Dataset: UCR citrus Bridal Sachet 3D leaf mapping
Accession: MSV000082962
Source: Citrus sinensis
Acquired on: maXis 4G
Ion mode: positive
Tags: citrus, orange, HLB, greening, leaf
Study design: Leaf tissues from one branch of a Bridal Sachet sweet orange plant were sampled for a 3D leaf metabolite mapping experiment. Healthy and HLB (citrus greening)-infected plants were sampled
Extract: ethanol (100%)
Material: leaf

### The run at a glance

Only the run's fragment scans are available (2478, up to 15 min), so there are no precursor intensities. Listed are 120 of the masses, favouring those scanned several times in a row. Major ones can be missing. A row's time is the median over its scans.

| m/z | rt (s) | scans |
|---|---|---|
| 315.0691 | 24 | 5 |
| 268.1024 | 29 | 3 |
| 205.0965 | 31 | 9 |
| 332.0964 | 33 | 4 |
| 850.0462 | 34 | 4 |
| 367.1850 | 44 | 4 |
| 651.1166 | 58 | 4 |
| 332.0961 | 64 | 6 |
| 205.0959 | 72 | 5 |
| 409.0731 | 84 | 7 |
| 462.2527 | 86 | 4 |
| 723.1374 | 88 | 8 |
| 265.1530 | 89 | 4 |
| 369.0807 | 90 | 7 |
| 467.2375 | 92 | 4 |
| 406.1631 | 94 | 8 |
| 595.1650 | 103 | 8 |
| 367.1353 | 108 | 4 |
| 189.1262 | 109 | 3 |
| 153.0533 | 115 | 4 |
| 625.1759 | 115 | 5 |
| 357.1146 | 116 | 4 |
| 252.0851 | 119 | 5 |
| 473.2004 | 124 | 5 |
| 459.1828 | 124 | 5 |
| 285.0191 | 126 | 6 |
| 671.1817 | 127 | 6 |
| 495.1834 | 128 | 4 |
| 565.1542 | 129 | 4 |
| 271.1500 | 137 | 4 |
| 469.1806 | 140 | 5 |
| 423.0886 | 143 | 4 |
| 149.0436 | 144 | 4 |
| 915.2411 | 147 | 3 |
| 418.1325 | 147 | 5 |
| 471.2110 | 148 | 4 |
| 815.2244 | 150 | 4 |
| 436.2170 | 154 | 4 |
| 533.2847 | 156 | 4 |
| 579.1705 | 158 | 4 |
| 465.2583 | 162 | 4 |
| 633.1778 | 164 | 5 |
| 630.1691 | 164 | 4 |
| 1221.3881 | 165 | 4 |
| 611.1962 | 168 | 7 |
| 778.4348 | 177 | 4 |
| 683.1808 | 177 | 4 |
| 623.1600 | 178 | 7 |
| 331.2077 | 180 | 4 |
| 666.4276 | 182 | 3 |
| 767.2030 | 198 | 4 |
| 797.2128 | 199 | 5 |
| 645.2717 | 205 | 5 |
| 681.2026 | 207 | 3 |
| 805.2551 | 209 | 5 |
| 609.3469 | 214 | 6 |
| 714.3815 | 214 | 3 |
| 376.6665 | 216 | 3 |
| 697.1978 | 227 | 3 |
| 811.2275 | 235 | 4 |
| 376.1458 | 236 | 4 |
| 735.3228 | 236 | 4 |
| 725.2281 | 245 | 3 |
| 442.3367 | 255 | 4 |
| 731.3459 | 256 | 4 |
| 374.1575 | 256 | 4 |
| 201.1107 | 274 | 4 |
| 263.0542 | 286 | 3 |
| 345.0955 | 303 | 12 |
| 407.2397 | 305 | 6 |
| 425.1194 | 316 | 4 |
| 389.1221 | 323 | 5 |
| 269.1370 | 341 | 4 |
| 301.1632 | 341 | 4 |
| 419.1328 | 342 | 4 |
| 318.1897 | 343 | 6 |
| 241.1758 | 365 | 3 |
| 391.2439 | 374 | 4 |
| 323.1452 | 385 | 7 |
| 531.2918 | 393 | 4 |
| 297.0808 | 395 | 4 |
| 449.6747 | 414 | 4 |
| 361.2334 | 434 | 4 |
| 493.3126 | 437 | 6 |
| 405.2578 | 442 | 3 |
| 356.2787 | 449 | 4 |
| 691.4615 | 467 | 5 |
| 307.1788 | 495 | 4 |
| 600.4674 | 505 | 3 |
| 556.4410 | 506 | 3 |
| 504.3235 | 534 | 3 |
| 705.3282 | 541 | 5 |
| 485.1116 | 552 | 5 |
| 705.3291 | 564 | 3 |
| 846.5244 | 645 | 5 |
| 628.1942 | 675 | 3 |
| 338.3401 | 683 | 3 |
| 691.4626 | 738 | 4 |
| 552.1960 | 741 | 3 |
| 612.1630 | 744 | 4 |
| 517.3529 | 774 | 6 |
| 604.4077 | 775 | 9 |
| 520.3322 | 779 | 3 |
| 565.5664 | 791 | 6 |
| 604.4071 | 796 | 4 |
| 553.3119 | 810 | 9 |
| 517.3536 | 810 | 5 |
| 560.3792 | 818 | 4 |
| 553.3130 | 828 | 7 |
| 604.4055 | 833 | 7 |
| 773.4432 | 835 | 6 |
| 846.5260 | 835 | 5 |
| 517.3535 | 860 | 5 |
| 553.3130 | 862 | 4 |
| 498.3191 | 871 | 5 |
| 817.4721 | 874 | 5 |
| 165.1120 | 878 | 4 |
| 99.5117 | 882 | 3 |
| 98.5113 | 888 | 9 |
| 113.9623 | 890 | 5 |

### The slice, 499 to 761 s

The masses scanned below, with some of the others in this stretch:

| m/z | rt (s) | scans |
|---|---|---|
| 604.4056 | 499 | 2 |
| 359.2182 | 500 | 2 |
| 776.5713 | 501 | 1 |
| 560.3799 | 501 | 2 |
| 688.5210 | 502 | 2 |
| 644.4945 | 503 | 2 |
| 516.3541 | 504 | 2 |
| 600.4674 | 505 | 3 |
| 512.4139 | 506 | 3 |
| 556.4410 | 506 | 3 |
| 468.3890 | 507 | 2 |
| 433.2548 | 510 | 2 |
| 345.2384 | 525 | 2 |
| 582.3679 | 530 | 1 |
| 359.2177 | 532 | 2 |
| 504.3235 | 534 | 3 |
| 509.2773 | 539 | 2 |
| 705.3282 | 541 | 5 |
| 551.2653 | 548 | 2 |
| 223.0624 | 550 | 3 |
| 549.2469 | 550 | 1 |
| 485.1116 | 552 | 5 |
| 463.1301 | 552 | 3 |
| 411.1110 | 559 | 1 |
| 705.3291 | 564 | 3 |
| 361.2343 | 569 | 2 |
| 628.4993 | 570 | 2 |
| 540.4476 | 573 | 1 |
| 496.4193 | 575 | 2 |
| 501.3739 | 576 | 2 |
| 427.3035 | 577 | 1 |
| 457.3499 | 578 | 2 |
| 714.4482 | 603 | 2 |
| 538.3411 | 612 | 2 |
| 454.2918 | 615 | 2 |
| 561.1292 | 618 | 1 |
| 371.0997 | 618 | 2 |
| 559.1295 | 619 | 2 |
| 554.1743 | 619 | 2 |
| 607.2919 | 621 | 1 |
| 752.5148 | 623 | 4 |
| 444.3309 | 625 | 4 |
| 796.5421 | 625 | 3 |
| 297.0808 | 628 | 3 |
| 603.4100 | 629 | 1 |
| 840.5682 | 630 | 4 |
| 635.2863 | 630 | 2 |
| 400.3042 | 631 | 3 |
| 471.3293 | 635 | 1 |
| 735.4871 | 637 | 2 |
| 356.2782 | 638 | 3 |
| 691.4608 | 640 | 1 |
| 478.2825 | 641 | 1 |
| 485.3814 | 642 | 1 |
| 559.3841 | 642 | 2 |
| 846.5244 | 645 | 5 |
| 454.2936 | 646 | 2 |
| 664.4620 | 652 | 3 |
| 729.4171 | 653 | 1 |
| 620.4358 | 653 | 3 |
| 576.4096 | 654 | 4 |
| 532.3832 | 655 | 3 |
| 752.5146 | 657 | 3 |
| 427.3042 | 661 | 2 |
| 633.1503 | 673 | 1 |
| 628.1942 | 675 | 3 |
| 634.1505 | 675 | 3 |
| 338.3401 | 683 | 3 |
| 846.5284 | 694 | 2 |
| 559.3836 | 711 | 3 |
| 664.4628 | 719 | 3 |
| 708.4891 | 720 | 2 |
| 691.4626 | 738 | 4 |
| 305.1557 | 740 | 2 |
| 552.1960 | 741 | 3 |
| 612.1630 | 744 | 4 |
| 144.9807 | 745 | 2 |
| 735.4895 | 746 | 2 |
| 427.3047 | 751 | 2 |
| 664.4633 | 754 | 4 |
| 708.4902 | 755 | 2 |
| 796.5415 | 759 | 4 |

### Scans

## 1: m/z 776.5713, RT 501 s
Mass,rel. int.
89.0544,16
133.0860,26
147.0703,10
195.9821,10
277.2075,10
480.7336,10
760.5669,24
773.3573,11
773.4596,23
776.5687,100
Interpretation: Ion formula probably C38H82NO14+. A better scan would help confirm this.

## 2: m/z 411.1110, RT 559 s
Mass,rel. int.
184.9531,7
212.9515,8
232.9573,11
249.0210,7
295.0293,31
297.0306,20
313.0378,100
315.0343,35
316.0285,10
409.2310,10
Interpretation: [M+H]+ of C21H24Cl2O4; best candidate, uncertain: spirodiclofen, CCC(C)(C)C(=O)OC1=C(c2ccc(Cl)cc2Cl)C(=O)OC12CCCCC2.
Peak formulas, by exact mass: m/z 315.0343 C18H13Cl2O+; m/z 313.0378 C15H15Cl2O3+; m/z 295.0293 C15H13Cl2O2+; m/z 249.0210 C14H11Cl2+; m/z 212.9515 C9H3Cl2O2+; m/z 184.9531 C8H3Cl2O+
Candidates for C21H24Cl2O4 [M+H]+, with the chance of each: spirodiclofen, CCC(C)(C)C(=O)OC1=C(c2ccc(Cl)cc2Cl)C(=O)OC12CCCCC2, p=0.58; CCC(C)(C)C(=O)OC1=C(c2ccc(Cl)cc2Cl)C(=O)C2(CCCCC2)O1, p=0.10; CC(C)(C)CC(=O)OC1=C(c2ccc(Cl)cc2Cl)C(=O)OC12CCCCC2, p=0.08; something else, p=0.24

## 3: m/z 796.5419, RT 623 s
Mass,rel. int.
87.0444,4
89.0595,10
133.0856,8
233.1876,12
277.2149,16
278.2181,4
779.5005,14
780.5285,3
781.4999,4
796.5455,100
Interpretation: Ion formula probably C40H78NO14+. A better scan would help confirm this.
Peak formulas, by exact mass: m/z 796.5455 precursor; m/z 277.2149 C18H29O2+; m/z 233.1876 C16H25O+; m/z 133.0856 C6H13O3+; m/z 89.0595 C4H9O2+; m/z 87.0444 C4H7O2+
Candidates for C40H74O14 [M+NH4]+, with the chance of each: Triton X-100.13, CC(C)(C)CC(C)(C)c1ccc(OCCOCCOCCOCCOCCOCCOCCOCCOCCOCCOCCOCCOCCO)cc1, p=0.11; CCCCCCCCc1ccc(OCCOCCOCCOCCOCCOCCOCCOCCOCCOCCOCCOCCOCCO)cc1, p=0.08; something else, p=0.81

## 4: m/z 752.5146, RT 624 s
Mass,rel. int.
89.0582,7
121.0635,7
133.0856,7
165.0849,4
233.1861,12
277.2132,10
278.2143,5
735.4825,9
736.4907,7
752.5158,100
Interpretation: Ion formula probably C38H74NO13+.
Peak formulas, by exact mass: m/z 752.5158 precursor; m/z 735.4825 C38H71O13+; m/z 277.2132 C18H29O2+; m/z 133.0856 C6H13O3+; m/z 121.0635 C8H9O+; m/z 89.0582 C4H9O2+

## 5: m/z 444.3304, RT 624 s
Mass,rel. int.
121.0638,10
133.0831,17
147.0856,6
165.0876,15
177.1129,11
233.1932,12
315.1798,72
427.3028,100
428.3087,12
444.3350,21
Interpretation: [M+NH4]+ of C24H42O6, probably CC(C)(C)CC(C)(C)c1ccc(OCCOCCOCCOCCOCCO)cc1. A better scan would help confirm this.
Peak formulas, by exact mass: m/z 444.3350 precursor; m/z 427.3028 C24H43O6+; m/z 315.1798 C16H27O6+; m/z 121.0638 C8H9O+
Candidates for C24H42O6 [M+NH4]+, with the chance of each: CC(C)(C)CC(C)(C)c1ccc(OCCOCCOCCOCCOCCO)cc1, p=0.72; something else, p=0.28

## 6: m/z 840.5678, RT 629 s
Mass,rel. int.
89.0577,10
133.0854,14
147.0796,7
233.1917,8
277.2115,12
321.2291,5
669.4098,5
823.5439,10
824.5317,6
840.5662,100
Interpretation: Ion formula probably C42H82NO15+.

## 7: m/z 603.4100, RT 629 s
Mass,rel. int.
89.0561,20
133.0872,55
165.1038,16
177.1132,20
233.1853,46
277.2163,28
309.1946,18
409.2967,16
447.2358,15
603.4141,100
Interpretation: Ion formula probably C32H59O10+. Some main peaks are unassigned, so the spectrum may be mixed.

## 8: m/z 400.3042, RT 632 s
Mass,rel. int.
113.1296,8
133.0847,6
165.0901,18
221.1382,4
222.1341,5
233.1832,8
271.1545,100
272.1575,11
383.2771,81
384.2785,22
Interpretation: [M+NH4]+ of C22H38O5; best candidate, uncertain: Triton X-45(n=4), CC(C)(C)CC(C)(C)c1ccc(OCCOCCOCCOCCO)cc1.
Peak formulas, by exact mass: m/z 383.2771 C22H39O5+; m/z 271.1545 C14H23O5+; m/z 222.1341 C9H20NO5+; m/z 165.0901 C10H13O2+
Candidates for C22H38O5 [M+NH4]+, with the chance of each: Triton X-45(n=4), CC(C)(C)CC(C)(C)c1ccc(OCCOCCOCCOCCO)cc1, p=0.66; CCCCCC(C)(C)c1ccc(OCCOCCOCCOCCO)cc1, p=0.03; something else, p=0.31

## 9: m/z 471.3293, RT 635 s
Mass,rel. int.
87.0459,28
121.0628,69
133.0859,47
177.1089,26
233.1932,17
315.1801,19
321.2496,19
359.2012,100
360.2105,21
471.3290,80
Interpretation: Ion formula probably C26H47O7+. A better scan would help confirm this.

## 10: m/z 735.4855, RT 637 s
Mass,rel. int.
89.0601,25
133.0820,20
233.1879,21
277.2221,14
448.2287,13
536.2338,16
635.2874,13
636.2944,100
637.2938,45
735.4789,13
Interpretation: Ion formula probably C38H71O13+. A better scan would help confirm this. Some main peaks are unassigned, so the spectrum may be mixed.

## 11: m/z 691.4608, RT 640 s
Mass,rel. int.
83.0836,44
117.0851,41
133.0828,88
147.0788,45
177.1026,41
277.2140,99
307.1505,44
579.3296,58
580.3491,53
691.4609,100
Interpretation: Ion formula probably C36H67O12+. A better scan would help confirm this.

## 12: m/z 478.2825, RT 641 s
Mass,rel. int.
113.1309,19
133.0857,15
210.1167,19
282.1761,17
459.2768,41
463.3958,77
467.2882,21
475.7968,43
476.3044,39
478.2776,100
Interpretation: By mass alone: 113.1309 C8H17+. Formula: undetermined. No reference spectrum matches.

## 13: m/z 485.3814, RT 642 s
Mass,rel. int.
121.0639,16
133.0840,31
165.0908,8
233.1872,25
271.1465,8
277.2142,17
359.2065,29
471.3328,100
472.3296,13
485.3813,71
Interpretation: The ion is C26H54NaO6+. This ion alone may not settle the call. Some main peaks are unassigned, so the spectrum may be mixed.

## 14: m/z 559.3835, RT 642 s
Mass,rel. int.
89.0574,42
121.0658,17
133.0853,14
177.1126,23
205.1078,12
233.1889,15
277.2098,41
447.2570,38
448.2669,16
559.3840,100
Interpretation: The ion is C30H55O9+. A better scan would help confirm this.

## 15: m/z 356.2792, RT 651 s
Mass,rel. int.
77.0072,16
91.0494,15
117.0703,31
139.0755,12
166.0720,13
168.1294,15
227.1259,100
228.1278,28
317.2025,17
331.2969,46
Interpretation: Ion formula probably C20H38NO4+. A better scan would help confirm this. Some main peaks are unassigned, so the spectrum may be mixed.

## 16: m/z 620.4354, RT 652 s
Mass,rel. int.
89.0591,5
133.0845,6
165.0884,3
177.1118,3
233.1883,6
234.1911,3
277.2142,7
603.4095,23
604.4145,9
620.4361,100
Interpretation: [M+NH4]+ of C32H58O10; best candidate, uncertain: Igepal CA, CC(C)(C)CC(C)(C)c1ccc(OCCOCCOCCOCCOCCOCCOCCOCCOCCO)cc1.
Peak formulas, by exact mass: m/z 620.4361 precursor; m/z 603.4095 C32H59O10+; m/z 277.2142 C18H29O2+; m/z 233.1883 C16H25O+; m/z 177.1118 C8H17O4+; m/z 133.0845 C6H13O3+; m/z 89.0591 C4H9O2+
Candidates for C32H58O10 [M+NH4]+, with the chance of each: Igepal CA, CC(C)(C)CC(C)(C)c1ccc(OCCOCCOCCOCCOCCOCCOCCOCCOCCO)cc1, p=0.59; CCCCCCCCc1ccc(OCCOCCOCCOCCOCCOCCOCCOCCOCCO)cc1, p=0.13; something else, p=0.28

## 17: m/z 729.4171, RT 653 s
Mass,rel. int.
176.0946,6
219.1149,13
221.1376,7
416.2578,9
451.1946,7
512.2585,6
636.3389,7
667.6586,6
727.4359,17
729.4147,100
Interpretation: The ion is C36H66KO12+. This ion alone may not settle the call.

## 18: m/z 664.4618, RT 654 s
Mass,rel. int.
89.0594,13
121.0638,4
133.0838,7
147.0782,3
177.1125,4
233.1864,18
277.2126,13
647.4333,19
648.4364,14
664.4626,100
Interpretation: [M+NH4]+ of C34H62O11; best candidate, uncertain: Oxtoxynol-10, CC(C)(C)CC(C)(C)c1ccc(OCCOCCOCCOCCOCCOCCOCCOCCOCCOCCO)cc1.
Peak formulas, by exact mass: m/z 664.4626 precursor; m/z 647.4333 C34H63O11+; m/z 277.2126 C18H29O2+; m/z 177.1125 C8H17O4+; m/z 133.0838 C6H13O3+; m/z 121.0638 C8H9O+; m/z 89.0594 C4H9O2+
Candidates for C34H62O11 [M+NH4]+, with the chance of each: Oxtoxynol-10, CC(C)(C)CC(C)(C)c1ccc(OCCOCCOCCOCCOCCOCCOCCOCCOCCOCCO)cc1, p=0.58; CCCCCCCCc1ccc(OCCOCCOCCOCCOCCOCCOCCOCCOCCOCCO)cc1, p=0.10; CCCCCC(C)(C)c1ccc(OCCOCCOCCOCCOCCOCCOCCOCCOCCOCCO)cc1, p=0.04; something else, p=0.28

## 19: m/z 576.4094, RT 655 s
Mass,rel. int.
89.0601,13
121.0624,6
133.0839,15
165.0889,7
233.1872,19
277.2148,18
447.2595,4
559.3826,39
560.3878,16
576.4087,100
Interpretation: [M+NH4]+ of C30H54O9, probably Anapoe-X-114, CC(C)(C)CC(C)(C)c1ccc(OCCOCCOCCOCCOCCOCCOCCOCCO)cc1. Class: Benzene and substituted derivatives.
Peak formulas, by exact mass: m/z 576.4087 precursor; m/z 559.3826 C30H55O9+; m/z 447.2595 C22H39O9+; m/z 277.2148 C18H29O2+; m/z 233.1872 C16H25O+; m/z 165.0889 C10H13O2+; m/z 133.0839 C6H13O3+; m/z 89.0601 C4H9O2+
Candidates for C30H54O9 [M+NH4]+, with the chance of each: Anapoe-X-114, CC(C)(C)CC(C)(C)c1ccc(OCCOCCOCCOCCOCCOCCOCCOCCO)cc1, p=0.74; CCCCCCCCc1ccc(OCCOCCOCCOCCOCCOCCOCCOCCO)cc1, p=0.04; something else, p=0.22

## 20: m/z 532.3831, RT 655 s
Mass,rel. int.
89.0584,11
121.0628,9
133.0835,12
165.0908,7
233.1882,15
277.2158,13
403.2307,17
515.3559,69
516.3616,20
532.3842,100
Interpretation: [M+NH4]+ of C28H50O8, probably CC(C)(C)CC(C)(C)c1ccc(OCCOCCOCCOCCOCCOCCOCCO)cc1.
Peak formulas, by exact mass: m/z 532.3842 precursor; m/z 515.3559 C28H51O8+; m/z 403.2307 C20H35O8+; m/z 277.2158 C18H29O2+; m/z 233.1882 C16H25O+; m/z 165.0908 C10H13O2+
Candidates for C28H50O8 [M+NH4]+, with the chance of each: CC(C)(C)CC(C)(C)c1ccc(OCCOCCOCCOCCOCCOCCOCCO)cc1, p=0.75; CCCCCC(C)(C)c1ccc(OCCOCCOCCOCCOCCOCCOCCO)cc1, p=0.04; something else, p=0.21

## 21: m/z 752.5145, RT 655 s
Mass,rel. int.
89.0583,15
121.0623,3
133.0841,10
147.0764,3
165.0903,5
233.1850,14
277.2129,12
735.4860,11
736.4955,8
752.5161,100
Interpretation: C38H74NO13+; most likely C38H70O13 as [M+NH4]+. No structure assigned. A better scan would help confirm this.
Peak formulas, by exact mass: m/z 752.5161 precursor; m/z 735.4860 C38H71O13+; m/z 277.2129 C18H29O2+; m/z 165.0903 C10H13O2+; m/z 133.0841 C6H13O3+; m/z 89.0583 C4H9O2+
Candidates for C38H70O13 [M+NH4]+, with the chance of each: CC(C)(C)CC(C)(C)c1ccc(OCCOCCOCCOCCOCCOCCOCCOCCOCCOCCOCCOCCO)cc1, p=0.42; CCCCCCCCc1ccc(OCCOCCOCCOCCOCCOCCOCCOCCOCCOCCOCCOCCO)cc1, p=0.12; something else, p=0.46

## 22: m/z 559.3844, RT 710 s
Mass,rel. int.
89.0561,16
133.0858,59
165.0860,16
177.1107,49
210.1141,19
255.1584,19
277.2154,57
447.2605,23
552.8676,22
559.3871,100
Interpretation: The ion is C30H55O9+. This ion alone may not settle the call.
Peak formulas, by exact mass: m/z 559.3871 precursor; m/z 447.2605 C22H39O9+; m/z 277.2154 C18H29O2+; m/z 255.1584 C14H23O4+; m/z 177.1107 C8H17O4+; m/z 133.0858 C6H13O3+

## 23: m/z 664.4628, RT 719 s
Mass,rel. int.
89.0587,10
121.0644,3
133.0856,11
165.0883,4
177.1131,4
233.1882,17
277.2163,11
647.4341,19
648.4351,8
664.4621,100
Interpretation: The ion is C34H66NO11+.
Peak formulas, by exact mass: m/z 664.4621 precursor; m/z 647.4341 C34H63O11+; m/z 277.2163 C18H29O2+; m/z 233.1882 C16H25O+; m/z 177.1131 C8H17O4+; m/z 133.0856 C6H13O3+; m/z 121.0644 C8H9O+; m/z 89.0587 C4H9O2+

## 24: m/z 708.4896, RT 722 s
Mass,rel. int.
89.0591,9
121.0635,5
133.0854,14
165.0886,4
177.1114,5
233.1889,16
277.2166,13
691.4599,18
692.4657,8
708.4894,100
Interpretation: C36H70NO12+; most likely C36H66O12 as [M+NH4]+. No structure assigned.
Peak formulas, by exact mass: m/z 708.4894 precursor; m/z 691.4599 C36H67O12+; m/z 277.2166 C18H29O2+; m/z 233.1889 C16H25O+; m/z 177.1114 C8H17O4+; m/z 133.0854 C6H13O3+; m/z 121.0635 C8H9O+; m/z 89.0591 C4H9O2+
Candidates for C36H66O12 [M+NH4]+, with the chance of each: Octoxynol-11, CC(C)(C)CC(C)(C)c1ccc(OCCOCCOCCOCCOCCOCCOCCOCCOCCOCCOCCO)cc1, p=0.51; CCCCCCCCc1ccc(OCCOCCOCCOCCOCCOCCOCCOCCOCCOCCOCCO)cc1, p=0.11; something else, p=0.38

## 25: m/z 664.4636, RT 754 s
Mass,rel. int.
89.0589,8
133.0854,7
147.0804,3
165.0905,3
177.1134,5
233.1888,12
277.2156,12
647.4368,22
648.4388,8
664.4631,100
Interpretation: The ion is C34H66NO11+.
Peak formulas, by exact mass: m/z 664.4631 precursor; m/z 647.4368 C34H63O11+; m/z 277.2156 C18H29O2+; m/z 233.1888 C16H25O+; m/z 165.0905 C10H13O2+; m/z 147.0804 C10H11O+; m/z 133.0854 C6H13O3+; m/z 89.0589 C4H9O2+

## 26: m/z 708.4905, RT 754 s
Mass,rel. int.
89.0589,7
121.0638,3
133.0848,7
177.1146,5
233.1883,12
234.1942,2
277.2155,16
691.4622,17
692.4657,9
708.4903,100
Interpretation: The ion is C36H70NO12+.
Peak formulas, by exact mass: m/z 708.4903 precursor; m/z 691.4622 C36H67O12+; m/z 277.2155 C18H29O2+; m/z 233.1883 C16H25O+; m/z 133.0848 C6H13O3+; m/z 121.0638 C8H9O+; m/z 89.0589 C4H9O2+

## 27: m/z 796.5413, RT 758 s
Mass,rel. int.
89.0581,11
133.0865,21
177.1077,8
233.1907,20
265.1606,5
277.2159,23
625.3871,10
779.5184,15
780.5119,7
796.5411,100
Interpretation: The ion is C40H78NO14+.
Peak formulas, by exact mass: m/z 780.5119 C39H74NO14+; m/z 779.5184 C40H75O14+; m/z 277.2159 C18H29O2+; m/z 233.1907 C16H25O+; m/z 133.0865 C6H13O3+; m/z 89.0581 C4H9O2+

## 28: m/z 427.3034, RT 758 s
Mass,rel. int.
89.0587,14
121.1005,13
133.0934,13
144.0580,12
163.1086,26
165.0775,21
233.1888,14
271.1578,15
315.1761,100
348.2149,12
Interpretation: The ion is C24H43O6+. This ion alone may not settle the call.
Peak formulas, by exact mass: m/z 315.1761 C16H27O6+; m/z 233.1888 C16H25O+; m/z 121.1005 C9H13+

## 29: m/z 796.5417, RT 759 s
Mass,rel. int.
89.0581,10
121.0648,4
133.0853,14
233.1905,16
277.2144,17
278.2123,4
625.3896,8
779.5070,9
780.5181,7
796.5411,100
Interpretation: The ion is C40H78NO14+.
Peak formulas, by exact mass: m/z 796.5411 precursor; m/z 779.5070 C40H75O14+; m/z 278.2123 C17H28NO2+; m/z 277.2144 C18H29O2+; m/z 233.1905 C16H25O+; m/z 133.0853 C6H13O3+; m/z 121.0648 C8H9O+; m/z 89.0581 C4H9O2+

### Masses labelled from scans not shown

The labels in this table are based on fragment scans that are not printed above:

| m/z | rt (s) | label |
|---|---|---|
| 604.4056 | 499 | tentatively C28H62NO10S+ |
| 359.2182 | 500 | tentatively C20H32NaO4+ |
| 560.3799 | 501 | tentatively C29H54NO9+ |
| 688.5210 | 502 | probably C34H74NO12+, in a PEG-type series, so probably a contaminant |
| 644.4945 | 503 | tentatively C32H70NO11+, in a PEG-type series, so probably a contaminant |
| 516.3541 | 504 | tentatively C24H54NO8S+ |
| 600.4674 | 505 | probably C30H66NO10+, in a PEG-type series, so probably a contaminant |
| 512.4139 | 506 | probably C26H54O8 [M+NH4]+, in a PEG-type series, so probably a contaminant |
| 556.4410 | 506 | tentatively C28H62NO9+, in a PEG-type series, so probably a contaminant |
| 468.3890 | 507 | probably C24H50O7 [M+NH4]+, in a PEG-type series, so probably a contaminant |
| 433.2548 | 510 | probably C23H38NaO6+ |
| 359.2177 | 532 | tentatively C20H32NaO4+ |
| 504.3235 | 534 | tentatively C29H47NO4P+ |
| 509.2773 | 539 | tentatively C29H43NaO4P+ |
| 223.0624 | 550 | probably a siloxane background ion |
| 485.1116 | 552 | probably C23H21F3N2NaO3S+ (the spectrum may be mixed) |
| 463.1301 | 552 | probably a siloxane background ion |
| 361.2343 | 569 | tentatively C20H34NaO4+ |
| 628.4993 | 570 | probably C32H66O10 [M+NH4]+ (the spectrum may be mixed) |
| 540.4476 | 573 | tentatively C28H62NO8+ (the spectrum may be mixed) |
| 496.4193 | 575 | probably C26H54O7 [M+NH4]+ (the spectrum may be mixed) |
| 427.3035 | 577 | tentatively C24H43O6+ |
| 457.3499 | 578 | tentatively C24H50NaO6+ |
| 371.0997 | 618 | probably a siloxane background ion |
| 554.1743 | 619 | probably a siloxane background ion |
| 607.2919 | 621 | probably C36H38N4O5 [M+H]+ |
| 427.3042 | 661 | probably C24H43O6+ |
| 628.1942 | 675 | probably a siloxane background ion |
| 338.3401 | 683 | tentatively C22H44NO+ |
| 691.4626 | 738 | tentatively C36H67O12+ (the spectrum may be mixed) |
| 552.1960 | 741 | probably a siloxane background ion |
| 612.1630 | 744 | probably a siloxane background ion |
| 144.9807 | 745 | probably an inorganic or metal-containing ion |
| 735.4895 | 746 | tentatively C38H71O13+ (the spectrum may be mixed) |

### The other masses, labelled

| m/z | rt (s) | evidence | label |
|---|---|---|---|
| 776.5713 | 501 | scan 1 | tentatively C38H82NO14+, in a PEG-type series, so probably a contaminant |
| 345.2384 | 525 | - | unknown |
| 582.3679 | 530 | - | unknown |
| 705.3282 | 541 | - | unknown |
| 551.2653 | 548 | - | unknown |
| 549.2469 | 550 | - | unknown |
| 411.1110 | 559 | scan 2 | tentatively spirodiclofen, C21H24Cl2O4 [M+H]+ |
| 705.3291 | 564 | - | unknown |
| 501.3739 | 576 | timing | probably [M+Na]+ of the molecule that gives 496.4193 (C26H54O7) |
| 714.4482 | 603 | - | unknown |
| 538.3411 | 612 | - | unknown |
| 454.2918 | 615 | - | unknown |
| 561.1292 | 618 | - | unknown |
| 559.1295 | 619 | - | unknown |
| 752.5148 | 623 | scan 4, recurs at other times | tentatively C38H74NO13+ (perhaps background, or a peak's tail) |
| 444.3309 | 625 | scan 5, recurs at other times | likely CC(C)(C)CC(C)(C)c1ccc(OCCOCCOCCOCCOCCO)cc1, C24H42O6 [M+NH4]+, usually a lab contaminant (perhaps background, or a peak's tail) |
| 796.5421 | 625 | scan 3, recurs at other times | tentatively C40H78NO14+ (perhaps background, or a peak's tail) |
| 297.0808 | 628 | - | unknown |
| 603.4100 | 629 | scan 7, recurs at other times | tentatively C32H59O10+ (the spectrum may be mixed) (perhaps background, or a peak's tail) |
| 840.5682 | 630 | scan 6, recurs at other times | tentatively C42H82NO15+ (perhaps background, or a peak's tail) |
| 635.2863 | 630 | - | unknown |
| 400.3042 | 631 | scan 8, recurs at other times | tentatively Triton X-45(n=4), C22H38O5 [M+NH4]+, usually a lab contaminant (perhaps background, or a peak's tail) |
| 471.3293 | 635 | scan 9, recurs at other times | tentatively C26H47O7+ (perhaps background, or a peak's tail) |
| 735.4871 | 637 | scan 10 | tentatively C38H71O13+ (the spectrum may be mixed) |
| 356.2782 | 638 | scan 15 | tentatively C20H38NO4+ (the spectrum may be mixed) |
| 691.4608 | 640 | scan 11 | tentatively C36H67O12+ |
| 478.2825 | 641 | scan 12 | unknown |
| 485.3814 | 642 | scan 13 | probably C26H54NaO6+ (the spectrum may be mixed) |
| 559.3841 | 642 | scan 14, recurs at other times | probably C30H55O9+ (perhaps background, or a peak's tail) |
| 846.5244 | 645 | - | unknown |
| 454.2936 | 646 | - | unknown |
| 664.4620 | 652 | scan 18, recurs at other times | tentatively Oxtoxynol-10, C34H62O11 [M+NH4]+, usually a lab contaminant (perhaps background, or a peak's tail) |
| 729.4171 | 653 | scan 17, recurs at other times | probably C36H66KO12+ (perhaps background, or a peak's tail) |
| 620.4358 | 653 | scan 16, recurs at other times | tentatively Igepal CA, C32H58O10 [M+NH4]+, usually a lab contaminant (perhaps background, or a peak's tail) |
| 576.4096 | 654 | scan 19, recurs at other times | likely Anapoe-X-114, C30H54O9 [M+NH4]+, usually a lab contaminant (perhaps background, or a peak's tail) |
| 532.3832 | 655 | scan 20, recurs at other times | likely CC(C)(C)CC(C)(C)c1ccc(OCCOCCOCCOCCOCCOCCOCCO)cc1, C28H50O8 [M+NH4]+, usually a lab contaminant (perhaps background, or a peak's tail) |
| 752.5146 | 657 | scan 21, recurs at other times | probably C38H70O13 [M+NH4]+ (perhaps background, or a peak's tail) |
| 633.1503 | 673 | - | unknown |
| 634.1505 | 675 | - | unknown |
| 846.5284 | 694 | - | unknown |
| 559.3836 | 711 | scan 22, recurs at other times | probably C30H55O9+ (perhaps background, or a peak's tail) |
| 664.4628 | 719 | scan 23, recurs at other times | C34H66NO11+ (perhaps background, or a peak's tail) |
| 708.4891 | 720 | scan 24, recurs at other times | probably C36H66O12 [M+NH4]+ (perhaps background, or a peak's tail) |
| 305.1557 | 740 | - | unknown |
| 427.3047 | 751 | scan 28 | probably C24H43O6+ |
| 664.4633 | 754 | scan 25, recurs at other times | C34H66NO11+ (perhaps background, or a peak's tail) |
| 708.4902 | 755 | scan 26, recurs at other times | C36H70NO12+ (perhaps background, or a peak's tail) |
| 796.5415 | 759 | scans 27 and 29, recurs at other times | C40H78NO14+ (perhaps background, or a peak's tail) |

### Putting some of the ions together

- At 575 s, 2 masses probably come from one molecule, C26H54O7: 496.4193 [M+NH4]+ and 501.3739 [M+Na]+.